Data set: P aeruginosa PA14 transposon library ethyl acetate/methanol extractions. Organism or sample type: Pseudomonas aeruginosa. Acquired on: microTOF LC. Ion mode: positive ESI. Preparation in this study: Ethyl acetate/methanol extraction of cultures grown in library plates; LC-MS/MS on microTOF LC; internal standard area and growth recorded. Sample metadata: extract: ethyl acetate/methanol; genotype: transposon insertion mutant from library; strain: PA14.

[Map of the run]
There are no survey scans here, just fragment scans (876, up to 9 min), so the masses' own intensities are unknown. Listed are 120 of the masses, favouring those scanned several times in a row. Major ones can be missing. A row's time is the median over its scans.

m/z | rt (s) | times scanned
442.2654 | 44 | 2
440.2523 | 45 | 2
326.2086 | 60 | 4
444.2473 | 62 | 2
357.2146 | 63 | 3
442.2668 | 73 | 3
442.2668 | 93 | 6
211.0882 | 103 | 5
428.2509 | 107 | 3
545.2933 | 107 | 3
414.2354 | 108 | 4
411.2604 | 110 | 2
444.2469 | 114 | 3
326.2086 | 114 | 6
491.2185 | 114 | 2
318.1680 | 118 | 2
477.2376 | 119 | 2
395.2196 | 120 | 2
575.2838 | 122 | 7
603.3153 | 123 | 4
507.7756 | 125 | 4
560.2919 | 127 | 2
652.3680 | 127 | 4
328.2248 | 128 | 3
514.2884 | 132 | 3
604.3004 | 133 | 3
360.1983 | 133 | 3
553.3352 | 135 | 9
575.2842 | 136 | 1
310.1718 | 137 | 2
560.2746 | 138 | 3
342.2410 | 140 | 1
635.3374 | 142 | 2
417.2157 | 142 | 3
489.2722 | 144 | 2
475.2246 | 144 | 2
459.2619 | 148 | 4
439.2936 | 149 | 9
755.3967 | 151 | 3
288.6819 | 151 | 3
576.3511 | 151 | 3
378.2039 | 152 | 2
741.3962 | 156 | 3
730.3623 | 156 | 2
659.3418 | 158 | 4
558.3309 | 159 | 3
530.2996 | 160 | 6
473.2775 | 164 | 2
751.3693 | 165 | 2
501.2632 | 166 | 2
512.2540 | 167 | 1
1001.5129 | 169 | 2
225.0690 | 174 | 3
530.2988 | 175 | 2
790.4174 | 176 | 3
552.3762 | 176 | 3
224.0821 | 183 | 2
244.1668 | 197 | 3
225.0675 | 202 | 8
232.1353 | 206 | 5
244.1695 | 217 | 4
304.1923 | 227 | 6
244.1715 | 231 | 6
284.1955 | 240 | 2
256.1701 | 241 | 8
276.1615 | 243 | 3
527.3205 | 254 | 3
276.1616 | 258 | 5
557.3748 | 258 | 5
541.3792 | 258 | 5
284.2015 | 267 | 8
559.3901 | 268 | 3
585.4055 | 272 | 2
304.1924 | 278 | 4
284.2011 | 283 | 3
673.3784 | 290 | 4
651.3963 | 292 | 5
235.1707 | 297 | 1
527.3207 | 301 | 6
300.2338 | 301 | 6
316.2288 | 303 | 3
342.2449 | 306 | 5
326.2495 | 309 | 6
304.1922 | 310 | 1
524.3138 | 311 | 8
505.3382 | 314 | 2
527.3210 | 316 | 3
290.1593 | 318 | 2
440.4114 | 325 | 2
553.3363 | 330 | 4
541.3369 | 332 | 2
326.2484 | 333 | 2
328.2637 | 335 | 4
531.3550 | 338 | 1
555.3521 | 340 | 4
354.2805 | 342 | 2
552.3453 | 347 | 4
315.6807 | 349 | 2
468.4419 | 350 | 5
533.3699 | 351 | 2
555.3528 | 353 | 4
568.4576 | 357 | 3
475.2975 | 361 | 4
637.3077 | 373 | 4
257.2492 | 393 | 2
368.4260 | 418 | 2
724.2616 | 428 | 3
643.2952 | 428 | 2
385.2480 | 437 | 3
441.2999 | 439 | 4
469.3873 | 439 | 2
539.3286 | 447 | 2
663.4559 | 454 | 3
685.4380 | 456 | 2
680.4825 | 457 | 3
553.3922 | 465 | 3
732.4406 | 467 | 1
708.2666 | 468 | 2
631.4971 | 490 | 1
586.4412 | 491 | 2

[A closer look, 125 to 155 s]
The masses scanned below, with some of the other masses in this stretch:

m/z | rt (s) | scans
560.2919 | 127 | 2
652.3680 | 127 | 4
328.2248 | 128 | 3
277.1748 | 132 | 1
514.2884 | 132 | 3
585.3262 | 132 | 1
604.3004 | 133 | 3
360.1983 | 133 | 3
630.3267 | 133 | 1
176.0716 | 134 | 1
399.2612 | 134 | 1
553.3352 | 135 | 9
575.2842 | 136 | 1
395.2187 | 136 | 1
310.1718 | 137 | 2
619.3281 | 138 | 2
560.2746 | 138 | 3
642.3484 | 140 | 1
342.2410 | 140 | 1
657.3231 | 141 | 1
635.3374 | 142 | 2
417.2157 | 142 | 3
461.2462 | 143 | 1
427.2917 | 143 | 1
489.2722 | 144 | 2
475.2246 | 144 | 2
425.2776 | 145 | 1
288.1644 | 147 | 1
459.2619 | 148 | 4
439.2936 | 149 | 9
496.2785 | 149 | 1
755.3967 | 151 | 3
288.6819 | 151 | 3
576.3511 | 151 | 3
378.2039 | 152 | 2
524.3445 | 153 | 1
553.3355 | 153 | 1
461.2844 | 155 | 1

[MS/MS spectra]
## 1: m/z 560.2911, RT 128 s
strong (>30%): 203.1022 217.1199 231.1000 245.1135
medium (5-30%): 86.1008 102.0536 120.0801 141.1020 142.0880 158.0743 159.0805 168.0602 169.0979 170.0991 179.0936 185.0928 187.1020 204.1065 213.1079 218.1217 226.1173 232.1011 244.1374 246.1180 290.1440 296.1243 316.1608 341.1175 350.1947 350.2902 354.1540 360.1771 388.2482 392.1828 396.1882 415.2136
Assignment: C24H42N5O10+; most likely C24H41N5O10 as [M+H]+. No structure assigned. (p = 0.92). Class: Polypeptides. This scan alone may not settle the call.
Chance of each structure for C24H41N5O10 [M+H]+:
  CCC(C)C(NC(=O)C(CCC(=O)O)NC(=O)C(N)C(C)O)C(=O)N1CCCC1C(=O)NC(C(=O)O)C(C)O (in silico), p=11%
  CC(C)CC(NC(=O)C(CCC(=O)O)NC(=O)C(N)C(C)O)C(=O)N1CCCC1C(=O)NC(C(=O)O)C(C)O (in silico), p=7%
  not listed, p=82%
Peak formulas, by exact mass:
  120.0801 = C8H10N+
  141.1020 = C7H13N2O+
  142.0880 = C7H12NO2+
  159.0805 = C11H11O+
  168.0602 = C3H10N3O5+
  169.0979 = C8H13N2O2+
  179.0936 = C8H11N4O+
  185.0928 = C8H13N2O3+
  203.1022 = C8H15N2O4+
  213.1079 = C6H17N2O6+
  226.1173 = C10H16N3O3+
  245.1135 = C10H17N2O5+
  290.1440 = C10H20N5O5+
  296.1243 = C13H18N3O5+
  341.1175 = C11H21N2O10+
  360.1771 = C15H26N3O7+

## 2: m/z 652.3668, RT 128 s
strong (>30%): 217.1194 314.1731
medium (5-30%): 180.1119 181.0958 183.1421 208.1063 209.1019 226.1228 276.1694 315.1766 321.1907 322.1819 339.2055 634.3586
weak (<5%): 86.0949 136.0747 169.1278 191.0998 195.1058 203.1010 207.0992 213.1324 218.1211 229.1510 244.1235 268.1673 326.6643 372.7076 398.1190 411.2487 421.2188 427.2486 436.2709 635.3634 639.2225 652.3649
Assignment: C30H50N7O9+; most likely C30H49N7O9 as [M+H]+. No structure assigned. (p = 0.86). Class: Polypeptides.
Chance of each structure for C30H49N7O9 [M+H]+:
  CC(C)CC(NC(=O)C1CCCN1C(=O)C(N)CCC(N)=O)C(=O)N1CCCC1C(=O)N1CCCC1C(=O)NC(C(=O)O)C(C)O (in silico), p=13%
  not listed, p=87%
Peak formulas, by exact mass:
  180.1119 = C9H14N3O+
  226.1228 = C15H16NO+
  244.1235 = C5H18N5O6+
  634.3586 = C30H48N7O8+ (loss of H2O)
  652.3649 = C30H50N7O9+ (precursor)

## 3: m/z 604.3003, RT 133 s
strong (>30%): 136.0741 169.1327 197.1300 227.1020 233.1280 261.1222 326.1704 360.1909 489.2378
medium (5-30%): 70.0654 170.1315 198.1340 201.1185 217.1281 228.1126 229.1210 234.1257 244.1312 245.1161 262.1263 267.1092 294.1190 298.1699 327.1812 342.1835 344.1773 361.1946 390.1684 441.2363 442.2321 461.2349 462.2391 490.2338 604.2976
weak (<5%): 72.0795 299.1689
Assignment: C29H42N5O9+; most likely C29H41N5O9 as [M+H]+. No structure assigned. This scan alone may not settle the call. (p = 0.85).
Chance of each structure for C29H41N5O9 [M+H]+:
  beta-casochemotide-1, CC(C)C(NC(=O)C1CCCN1C(=O)C(N)Cc1ccc(O)cc1)C(=O)NC(CCC(=O)O)C(=O)N1CCCC1C(=O)O, p=43%
  not listed, p=57%
Peak formulas, by exact mass:
  70.0654 = C4H8N+
  72.0795 = C4H10N+
  169.1327 = C9H17N2O+
  197.1300 = C10H17N2O2+
  217.1281 = C8H17N4O3+
  227.1020 = C10H15N2O4+
  228.1126 = C13H14N3O+
  229.1210 = C15H17O2+
  233.1280 = C13H17N2O2+
  298.1699 = C9H24N5O6+
  344.1773 = C10H26N5O8+
  390.1684 = C19H24N3O6+
  461.2349 = C23H33N4O6+ (loss of C6H9NO3)
  489.2378 = C24H33N4O7+ (loss of C5H9NO2)
  604.2976 = C29H42N5O9+ (precursor)

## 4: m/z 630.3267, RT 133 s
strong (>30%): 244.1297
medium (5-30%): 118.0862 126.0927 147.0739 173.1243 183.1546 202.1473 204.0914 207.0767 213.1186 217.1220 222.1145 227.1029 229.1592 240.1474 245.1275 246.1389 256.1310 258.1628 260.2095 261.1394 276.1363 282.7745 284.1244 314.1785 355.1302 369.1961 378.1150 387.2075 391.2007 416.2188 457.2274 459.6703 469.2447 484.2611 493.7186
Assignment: C30H44N7O8+; most likely C30H43N7O8 as [M+H]+. No structure assigned. (p = 0.88). Class: Polypeptides. This scan alone may not settle the call.
Chance of each structure for C30H43N7O8 [M+H]+:
  NCCCCC(NC(=O)C1CCC(=O)N1)C(=O)NC(Cc1ccccc1)C(=O)N1CCCC1C(=O)NC(CCC(N)=O)C(=O)O (in silico), p=19%
  not listed, p=81%
Peak formulas, by exact mass:
  118.0862 = C5H12NO2+
  126.0927 = C7H12NO+
  207.0767 = C10H11N2O3+
  213.1186 = C5H17N4O5+
  229.1592 = C16H21O+
  245.1275 = C14H17N2O2+
  258.1628 = C15H20N3O+
  261.1394 = C18H17N2+
  355.1302 = C19H19N2O5+
  387.2075 = C25H27N2O2+

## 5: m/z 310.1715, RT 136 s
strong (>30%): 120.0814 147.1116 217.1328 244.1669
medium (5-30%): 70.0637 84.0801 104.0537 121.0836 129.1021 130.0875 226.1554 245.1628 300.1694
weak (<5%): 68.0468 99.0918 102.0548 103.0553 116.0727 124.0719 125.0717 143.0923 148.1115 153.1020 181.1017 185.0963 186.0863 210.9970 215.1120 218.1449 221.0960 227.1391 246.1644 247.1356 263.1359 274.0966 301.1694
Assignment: Ion formula probably C19H21FN3+. This scan alone may not settle the call. Some main peaks are unassigned, so the spectrum may be mixed.

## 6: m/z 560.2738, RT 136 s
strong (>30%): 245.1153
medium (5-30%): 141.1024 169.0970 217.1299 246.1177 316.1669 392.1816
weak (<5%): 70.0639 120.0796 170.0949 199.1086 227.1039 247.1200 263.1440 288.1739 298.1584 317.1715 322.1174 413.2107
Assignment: Likely CC(N)C(=O)N1CCCC1C(=O)NC(Cc1ccccc1)C(=O)N1CCCC1C(=O)NC(CCC(=O)O)C(=O)O or a close isomer (C27H37N5O8, [M+H]+). (p = 0.78). Class: Polypeptides.
Peak formulas, by exact mass:
  120.0796 = C8H10N+
  141.1024 = C7H13N2O+
  169.0970 = C8H13N2O2+
  217.1299 = C8H17N4O3+

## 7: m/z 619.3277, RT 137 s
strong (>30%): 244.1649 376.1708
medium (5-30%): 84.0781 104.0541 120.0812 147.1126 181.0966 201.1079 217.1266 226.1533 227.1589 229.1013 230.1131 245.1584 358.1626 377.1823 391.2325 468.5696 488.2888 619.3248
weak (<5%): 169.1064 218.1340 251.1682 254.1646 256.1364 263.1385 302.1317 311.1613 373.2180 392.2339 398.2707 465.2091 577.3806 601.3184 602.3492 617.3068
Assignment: Ion formula probably C38H43N4O4+. (p = 0.51).
Peak formulas, by exact mass:
  120.0812 = C8H10N+
  147.1126 = C6H15N2O2+
  169.1064 = C7H13N4O+
  181.0966 = C9H13N2O2+
  226.1533 = C11H20N3O2+
  229.1013 = C18H13+
  230.1131 = C9H16N3O4+
  244.1649 = C11H22N3O3+
  245.1584 = C10H21N4O3+
  376.1708 = C27H22NO+
  377.1823 = C23H25N2O3+
  391.2325 = C20H31N4O4+
  398.2707 = C25H36NO3+
  465.2091 = C31H29O4+ (loss of C7H14N4)
  601.3184 = C38H41N4O3+ (loss of H2O)
  619.3248 = C38H43N4O4+ (precursor)

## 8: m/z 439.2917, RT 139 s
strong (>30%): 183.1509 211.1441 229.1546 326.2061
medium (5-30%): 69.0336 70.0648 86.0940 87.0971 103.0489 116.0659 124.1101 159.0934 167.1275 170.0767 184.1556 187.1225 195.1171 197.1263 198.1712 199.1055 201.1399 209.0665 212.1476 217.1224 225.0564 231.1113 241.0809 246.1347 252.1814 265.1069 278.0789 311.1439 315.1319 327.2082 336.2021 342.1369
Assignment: Ion formula probably C22H39N4O5+. (p = 0.62).
Chance of each structure for C22H38N4O5 [M+H]+:
  CC(C)CC(N)C(=O)N1CCCC1C(=O)N1CCCC1C(=O)NC(CC(C)C)C(=O)O, p=7%
  CCC(C)C(NC(=O)C1CCCN1C(=O)C1CCCN1C(=O)C(N)CC(C)C)C(=O)O (in silico), p=4%
  CCC(C)C(N)C(=O)N1CCCC1C(=O)N1CCCC1C(=O)NC(C(=O)O)C(C)CC (in silico), p=3%
  not listed, p=86%
Peak formulas, by exact mass:
  69.0336 = C4H5O+
  70.0648 = C4H8N+
  103.0489 = C3H7N2O2+
  159.0934 = C10H11N2+
  167.1275 = C8H15N4+
  170.0767 = C3H12N3O5+
  183.1509 = C10H19N2O+
  187.1225 = C12H15N2+
  195.1171 = C15H15+
  201.1399 = C13H17N2+
  209.0665 = C8H9N4O3+
  211.1441 = C11H19N2O2+
  217.1224 = C14H17O2+
  225.0564 = C14H9O3+
  229.1546 = C11H21N2O3+
  241.0809 = C10H13N2O5+ (loss of C12H26N2)
  246.1347 = C11H20NO5+ (loss of C11H19N3)
  252.1814 = C11H26NO5+ (loss of C11H13N3)
  265.1069 = C14H17O5+ (loss of C8H22N4)
  326.2061 = C16H28N3O4+ (loss of C6H11NO)

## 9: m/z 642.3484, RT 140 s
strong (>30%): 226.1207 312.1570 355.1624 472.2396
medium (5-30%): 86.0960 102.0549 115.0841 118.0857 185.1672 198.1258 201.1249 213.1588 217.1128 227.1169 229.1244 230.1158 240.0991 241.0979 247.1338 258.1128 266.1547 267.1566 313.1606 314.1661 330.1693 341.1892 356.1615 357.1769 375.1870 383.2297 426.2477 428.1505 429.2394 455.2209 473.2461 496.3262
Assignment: C28H48N7O10+; most likely C28H47N7O10 as [M+H]+. No structure assigned. (p = 0.74).
Peak formulas, by exact mass:
  86.0960 = C5H12N+
  102.0549 = C4H8NO2+
  118.0857 = C5H12NO2+
  213.1588 = C11H21N2O2+
  227.1169 = C14H15N2O+
  241.0979 = C14H13N2O2+
  247.1338 = C15H19O3+
  473.2461 = C22H37N2O9+ (loss of C6H11N5O)

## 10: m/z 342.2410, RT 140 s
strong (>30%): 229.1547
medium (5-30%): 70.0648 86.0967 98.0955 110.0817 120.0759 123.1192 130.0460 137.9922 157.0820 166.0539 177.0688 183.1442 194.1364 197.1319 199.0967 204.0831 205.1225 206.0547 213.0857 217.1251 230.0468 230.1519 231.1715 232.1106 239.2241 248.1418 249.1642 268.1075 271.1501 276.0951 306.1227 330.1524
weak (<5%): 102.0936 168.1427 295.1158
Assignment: Tentatively diprotin A, CCC(C)C(N)C(=O)N1CCCC1C(=O)NC(C(=O)O)C(C)CC or a related isomer (C17H31N3O4, [M+H]+). (p = 0.58).
Chance of each structure for C17H31N3O4 [M+H]+:
  diprotin A, CCC(C)C(N)C(=O)N1CCCC1C(=O)NC(C(=O)O)C(C)CC, p=22%
  not listed, p=78%
Peak formulas, by exact mass:
  70.0648 = C4H8N+
  86.0967 = C5H12N+
  98.0955 = C6H12N+
  120.0759 = C3H10N3O2+
  177.0688 = C14H9+
  194.1364 = C8H20NO4+ (loss of C9H12N2)
  197.1319 = C15H17+
  199.0967 = C10H15O4+ (loss of C7H17N3)
  213.0857 = C9H13N2O4+ (loss of C8H19N)
  229.1547 = C11H21N2O3+ (loss of C6H11NO)

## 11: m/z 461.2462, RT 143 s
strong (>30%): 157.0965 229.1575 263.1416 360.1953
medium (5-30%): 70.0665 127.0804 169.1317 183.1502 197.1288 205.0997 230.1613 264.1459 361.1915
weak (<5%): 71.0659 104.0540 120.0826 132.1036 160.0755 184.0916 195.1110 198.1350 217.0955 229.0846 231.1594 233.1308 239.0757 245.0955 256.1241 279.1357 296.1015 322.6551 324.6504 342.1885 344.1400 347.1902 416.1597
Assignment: C20H37N4O6S+; most likely C20H36N4O6S as [M+H]+. No structure assigned. (p = 0.83). Class: Carboxylic acids and derivatives. This scan alone may not settle the call.
Chance of each structure for C20H36N4O6S [M+H]+:
  CCC(C)C(NC(=O)C1CCCN1C(=O)C(CCSC)NC(=O)C(N)C(C)O)C(=O)O (in silico), p=9%
  CSCCC(NC(=O)C(N)C(C)O)C(=O)N1CCCC1C(=O)NC(CC(C)C)C(=O)O (in silico), p=4%
  not listed, p=87%
Peak formulas, by exact mass:
  70.0665 = C4H8N+
  157.0965 = C7H13N2O2+
  169.1317 = C9H17N2O+
  183.1502 = C10H19N2O+
  197.1288 = C10H17N2O2+
  229.1575 = C16H21O+
  361.1915 = C15H29N4O4S+ (loss of C5H8O2)

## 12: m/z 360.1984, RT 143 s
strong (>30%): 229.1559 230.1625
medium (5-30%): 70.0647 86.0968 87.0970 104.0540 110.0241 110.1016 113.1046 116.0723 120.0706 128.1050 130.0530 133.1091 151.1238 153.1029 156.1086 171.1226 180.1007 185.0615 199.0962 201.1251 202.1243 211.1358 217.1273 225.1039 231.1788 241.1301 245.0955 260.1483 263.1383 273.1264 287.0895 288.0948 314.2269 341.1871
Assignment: Ion formula probably C16H30N3O4S+. This scan alone may not settle the call. (p = 0.69).
Chance of each structure for C16H29N3O4S [M+H]+:
  Met-Pro-Ile, CCC(C)C(NC(=O)C1CCCN1C(=O)C(N)CCSC)C(=O)O, p=25%
  Met-Pro-Leu, CSCCC(N)C(=O)N1CCCC1C(=O)NC(CC(C)C)C(=O)O, p=6%
  CSCCC(N)C(=O)N1CCC(C(=O)NC(C(=O)O)C(C)C)CC1, p=3%
  not listed, p=66%
Peak formulas, by exact mass:
  70.0647 = C4H8N+
  86.0968 = C5H12N+
  104.0540 = C4H10NS+
  110.0241 = C5H4NO2+
  116.0723 = C5H10NO2+
  151.1238 = C9H15N2+
  153.1029 = C8H13N2O+
  180.1007 = C10H14NO2+ (loss of C6H16N2O2S)
  199.0962 = C10H15O4+ (loss of C6H15N3S)
  217.1273 = C11H21O2S+ (loss of C5H9N3O2)
  225.1039 = C11H17N2OS+ (loss of C5H13NO3)
  229.1559 = C11H21N2O3+ (loss of C5H9NOS)
  231.1788 = C13H27OS+ (loss of C3H3N3O3)
  245.0955 = C10H17N2O3S+ (loss of C6H13NO)
  263.1383 = C14H19N2O3+
  273.1264 = C12H21N2O3S+ (loss of C4H9NO)

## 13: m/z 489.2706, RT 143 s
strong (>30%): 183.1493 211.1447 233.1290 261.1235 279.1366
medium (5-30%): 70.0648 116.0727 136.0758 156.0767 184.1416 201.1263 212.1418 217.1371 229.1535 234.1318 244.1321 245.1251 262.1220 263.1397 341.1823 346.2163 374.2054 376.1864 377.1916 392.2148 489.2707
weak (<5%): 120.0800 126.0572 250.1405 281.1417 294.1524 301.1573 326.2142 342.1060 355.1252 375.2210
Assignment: Tentatively CC(C)CC(N)C(=O)N1CCCC1C(=O)NC(Cc1ccc(O)cc1)C(=O)N1CCCC1C(=O)O or a related isomer (C25H36N4O6, [M+H]+). (p = 0.51). Class: Polypeptides. This scan alone may not settle the call.
Chance of each structure for C25H36N4O6 [M+H]+:
  CC(C)CC(N)C(=O)N1CCCC1C(=O)NC(Cc1ccc(O)cc1)C(=O)N1CCCC1C(=O)O, p=27%
  CCC(C)C(N)C(=O)N1CCCC1C(=O)NC(Cc1ccc(O)cc1)C(=O)N1CCCC1C(=O)O (in silico), p=4%
  not listed, p=69%
Peak formulas, by exact mass:
  70.0648 = C4H8N+
  120.0800 = C8H10N+
  136.0758 = C8H10NO+
  156.0767 = C6H10N3O2+
  183.1493 = C10H19N2O+
  201.1263 = C14H17O+
  211.1447 = C11H19N2O2+
  229.1535 = C11H21N2O3+
  233.1290 = C13H17N2O2+
  244.1321 = C15H18NO2+
  245.1251 = C9H17N4O4+
  261.1235 = C14H17N2O3+
  262.1220 = C18H16NO+
  263.1397 = C14H19N2O3+
  326.2142 = C21H28NO2+ (loss of C4H9N3O4)
  374.2054 = C20H28N3O4+ (loss of C5H9NO2)
  392.2148 = C20H30N3O5+ (loss of C5H7NO)
  489.2707 = C25H37N4O6+ (precursor)

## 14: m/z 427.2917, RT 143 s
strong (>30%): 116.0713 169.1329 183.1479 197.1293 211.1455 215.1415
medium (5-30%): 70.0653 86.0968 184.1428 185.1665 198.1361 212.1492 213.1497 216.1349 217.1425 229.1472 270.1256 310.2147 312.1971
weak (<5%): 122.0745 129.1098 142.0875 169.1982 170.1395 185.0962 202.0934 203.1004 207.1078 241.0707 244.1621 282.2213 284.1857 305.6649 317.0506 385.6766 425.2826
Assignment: C21H39N4O5+; most likely C21H38N4O5 as [M+H]+. No structure assigned. (p = 0.88). Class: Polypeptides. This scan alone may not settle the call.
Chance of each structure for C21H38N4O5 [M+H]+:
  CC(C)CC(NC(=O)C(N)C(C)C)C(=O)N1CCCC1C(=O)NC(C(=O)O)C(C)C, p=16%
  CCC(C)C(NC(=O)C(N)C(C)C)C(=O)N1CCCC1C(=O)NC(C(=O)O)C(C)C (in silico), p=7%
  not listed, p=77%
Peak formulas, by exact mass:
  70.0653 = C4H8N+
  86.0968 = C5H12N+
  116.0713 = C5H10NO2+
  169.1329 = C9H17N2O+
  183.1479 = C10H19N2O+
  184.1428 = C9H18N3O+
  185.0962 = C13H13O+
  185.1665 = C10H21N2O+
  197.1293 = C10H17N2O2+
  203.1004 = C8H15N2O4+
  211.1455 = C11H19N2O2+
  216.1349 = C9H18N3O3+
  229.1472 = C13H17N4+
  282.2213 = C20H28N+
  284.1857 = C15H26NO4+ (loss of C6H13N3O)
  310.2147 = C16H28N3O3+ (loss of C5H11NO2)
  312.1971 = C20H26NO2+

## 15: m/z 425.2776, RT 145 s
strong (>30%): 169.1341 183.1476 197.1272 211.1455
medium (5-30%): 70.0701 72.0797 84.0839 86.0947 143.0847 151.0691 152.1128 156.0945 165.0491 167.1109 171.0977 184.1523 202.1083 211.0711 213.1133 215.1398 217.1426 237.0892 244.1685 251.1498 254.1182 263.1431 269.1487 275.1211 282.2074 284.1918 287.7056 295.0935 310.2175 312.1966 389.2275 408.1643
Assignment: Ion formula probably C21H37N4O5+. (p = 0.58).
Peak formulas, by exact mass:
  72.0797 = C4H10N+
  86.0947 = C5H12N+
  143.0847 = C11H11+
  165.0491 = C4H9N2O5+
  169.1341 = C9H17N2O+
  183.1476 = C10H19N2O+
  197.1272 = C10H17N2O2+
  202.1083 = C9H16NO4+
  211.0711 = C9H11N2O4+
  211.1455 = C11H19N2O2+
  215.1398 = C10H19N2O3+
  237.0892 = C11H13N2O4+ (loss of C10H24N2O)
  244.1685 = C16H22NO+ (loss of C5H15N3O4)
  251.1498 = C12H19N4O2+ (loss of C9H18O3)
  263.1431 = C19H19O+
  269.1487 = C13H21N2O4+ (loss of C8H16N2O)
  282.2074 = C16H28NO3+ (loss of C5H9N3O2)
  312.1966 = C20H26NO2+

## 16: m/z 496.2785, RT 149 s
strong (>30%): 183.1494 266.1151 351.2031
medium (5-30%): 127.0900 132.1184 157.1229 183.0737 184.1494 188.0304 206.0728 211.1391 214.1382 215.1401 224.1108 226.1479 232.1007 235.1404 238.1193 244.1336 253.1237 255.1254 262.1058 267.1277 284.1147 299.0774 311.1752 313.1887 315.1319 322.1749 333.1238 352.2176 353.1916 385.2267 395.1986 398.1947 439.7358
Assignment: Ion formula probably C23H38N5O7+. This ion alone may not settle the call. (p = 0.57).
Peak formulas, by exact mass:
  157.1229 = C9H17O2+
  183.1494 = C10H19N2O+
  188.0304 = C5H6N3O5+
  211.1391 = C6H19N4O4+
  215.1401 = C10H19N2O3+
  224.1108 = C8H18NO6+
  235.1404 = C8H19N4O4+
  238.1193 = C11H16N3O3+
  244.1336 = C15H18NO2+
  253.1237 = C17H17O2+
  267.1277 = C8H19N4O6+
  284.1147 = C13H18NO6+
  315.1319 = C12H19N4O6+ (loss of C11H19NO)
  352.2176 = C13H30N5O6+ (loss of C10H8O)
  385.2267 = C21H29N4O3+

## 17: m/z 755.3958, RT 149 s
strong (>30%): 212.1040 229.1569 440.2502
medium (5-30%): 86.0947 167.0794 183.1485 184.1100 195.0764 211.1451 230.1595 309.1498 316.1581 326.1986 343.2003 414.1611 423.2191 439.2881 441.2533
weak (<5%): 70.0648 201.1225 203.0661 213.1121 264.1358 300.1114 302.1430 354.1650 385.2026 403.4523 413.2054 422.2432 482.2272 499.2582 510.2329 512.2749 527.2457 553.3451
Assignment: C33H55N8O12+; most likely C33H54N8O12 as [M+H]+. No structure assigned. (p = 0.86).
Peak formulas, by exact mass:
  86.0947 = C5H12N+
  183.1485 = C10H19N2O+
  195.0764 = C9H11N2O3+
  211.1451 = C11H19N2O2+
  212.1040 = C9H14N3O3+

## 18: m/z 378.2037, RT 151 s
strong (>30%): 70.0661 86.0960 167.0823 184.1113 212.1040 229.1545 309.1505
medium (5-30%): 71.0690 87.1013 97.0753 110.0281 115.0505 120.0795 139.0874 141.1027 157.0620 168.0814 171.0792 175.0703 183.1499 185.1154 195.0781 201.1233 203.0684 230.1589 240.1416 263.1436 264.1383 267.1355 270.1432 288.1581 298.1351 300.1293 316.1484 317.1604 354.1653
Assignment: Reads as magnesium adduct ion (MgC18H30N2O5+). (p = 0.60)

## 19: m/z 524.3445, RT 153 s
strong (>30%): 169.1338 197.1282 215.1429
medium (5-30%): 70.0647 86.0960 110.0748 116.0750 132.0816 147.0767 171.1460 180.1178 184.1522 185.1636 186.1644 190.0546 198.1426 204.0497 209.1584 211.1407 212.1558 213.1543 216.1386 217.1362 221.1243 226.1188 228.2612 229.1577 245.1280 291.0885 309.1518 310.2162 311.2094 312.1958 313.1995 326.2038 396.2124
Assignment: Tentatively CC(C)CC(NC(=O)C(N)C(C)C)C(=O)N1CCCC1C(=O)NC(C(=O)N1CCCC1C(=O)O)C(C)C or a related isomer (C26H45N5O6, [M+H]+). (p = 0.51). Class: Polypeptides. This scan alone may not settle the call.
Peak formulas, by exact mass:
  70.0647 = C4H8N+
  86.0960 = C5H12N+
  132.0816 = C9H10N+
  147.0767 = C5H11N2O3+
  169.1338 = C9H17N2O+
  197.1282 = C10H17N2O2+
  209.1584 = C7H21N4O3+
  211.1407 = C6H19N4O4+
  215.1429 = C15H19O+
  216.1386 = C14H18NO+
  221.1243 = C7H17N4O4+
  226.1188 = C10H16N3O3+
  229.1577 = C16H21O+
  245.1280 = C14H17N2O2+
  311.2094 = C15H27N4O3+
  396.2124 = C19H30N3O6+ (loss of C7H16N2)

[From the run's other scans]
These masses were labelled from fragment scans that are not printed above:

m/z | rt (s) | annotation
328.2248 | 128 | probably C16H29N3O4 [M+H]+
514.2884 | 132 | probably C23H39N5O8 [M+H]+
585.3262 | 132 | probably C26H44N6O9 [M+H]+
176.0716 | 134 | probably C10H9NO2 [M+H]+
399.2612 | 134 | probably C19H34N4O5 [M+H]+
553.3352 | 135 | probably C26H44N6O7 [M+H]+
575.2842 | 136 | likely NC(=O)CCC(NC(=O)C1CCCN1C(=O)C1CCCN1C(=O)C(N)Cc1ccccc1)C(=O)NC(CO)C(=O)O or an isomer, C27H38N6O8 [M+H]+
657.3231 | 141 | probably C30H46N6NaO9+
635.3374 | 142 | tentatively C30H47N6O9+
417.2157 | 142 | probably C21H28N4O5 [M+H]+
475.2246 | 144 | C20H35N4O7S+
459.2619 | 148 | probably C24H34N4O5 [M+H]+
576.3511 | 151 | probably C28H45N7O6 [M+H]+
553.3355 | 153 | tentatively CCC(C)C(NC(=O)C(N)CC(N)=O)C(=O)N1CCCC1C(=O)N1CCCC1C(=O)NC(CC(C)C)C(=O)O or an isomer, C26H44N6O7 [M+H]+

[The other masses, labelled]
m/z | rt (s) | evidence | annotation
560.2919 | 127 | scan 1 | probably C24H41N5O10 [M+H]+
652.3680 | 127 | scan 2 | probably C30H49N7O9 [M+H]+
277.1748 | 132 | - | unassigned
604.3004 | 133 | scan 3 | probably C29H41N5O9 [M+H]+
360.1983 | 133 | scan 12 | tentatively C16H30N3O4S+
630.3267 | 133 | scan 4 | probably C30H43N7O8 [M+H]+
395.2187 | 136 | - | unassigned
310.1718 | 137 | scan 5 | tentatively C19H21FN3+ (the spectrum may be mixed)
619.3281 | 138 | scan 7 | tentatively C38H43N4O4+
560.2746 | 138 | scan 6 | likely CC(N)C(=O)N1CCCC1C(=O)NC(Cc1ccccc1)C(=O)N1CCCC1C(=O)NC(CCC(=O)O)C(=O)O or an isomer, C27H37N5O8 [M+H]+
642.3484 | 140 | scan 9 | probably C28H47N7O10 [M+H]+
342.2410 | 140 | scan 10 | tentatively diprotin A or an isomer, C17H31N3O4 [M+H]+
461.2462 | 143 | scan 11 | probably C20H36N4O6S [M+H]+
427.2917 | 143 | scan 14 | probably C21H38N4O5 [M+H]+
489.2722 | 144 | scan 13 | tentatively CC(C)CC(N)C(=O)N1CCCC1C(=O)NC(Cc1ccc(O)cc1)C(=O)N1CCCC1C(=O)O or an isomer, C25H36N4O6 [M+H]+
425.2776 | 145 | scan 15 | tentatively C21H37N4O5+
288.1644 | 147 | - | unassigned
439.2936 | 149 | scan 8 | tentatively C22H39N4O5+
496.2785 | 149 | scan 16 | tentatively C23H38N5O7+
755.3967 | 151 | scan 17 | probably C33H54N8O12 [M+H]+
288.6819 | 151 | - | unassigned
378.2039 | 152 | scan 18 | probably a magnesium adduct ion
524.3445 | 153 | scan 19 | tentatively CC(C)CC(NC(=O)C(N)C(C)C)C(=O)N1CCCC1C(=O)NC(C(=O)N1CCCC1C(=O)O)C(C)C or an isomer, C26H45N5O6 [M+H]+
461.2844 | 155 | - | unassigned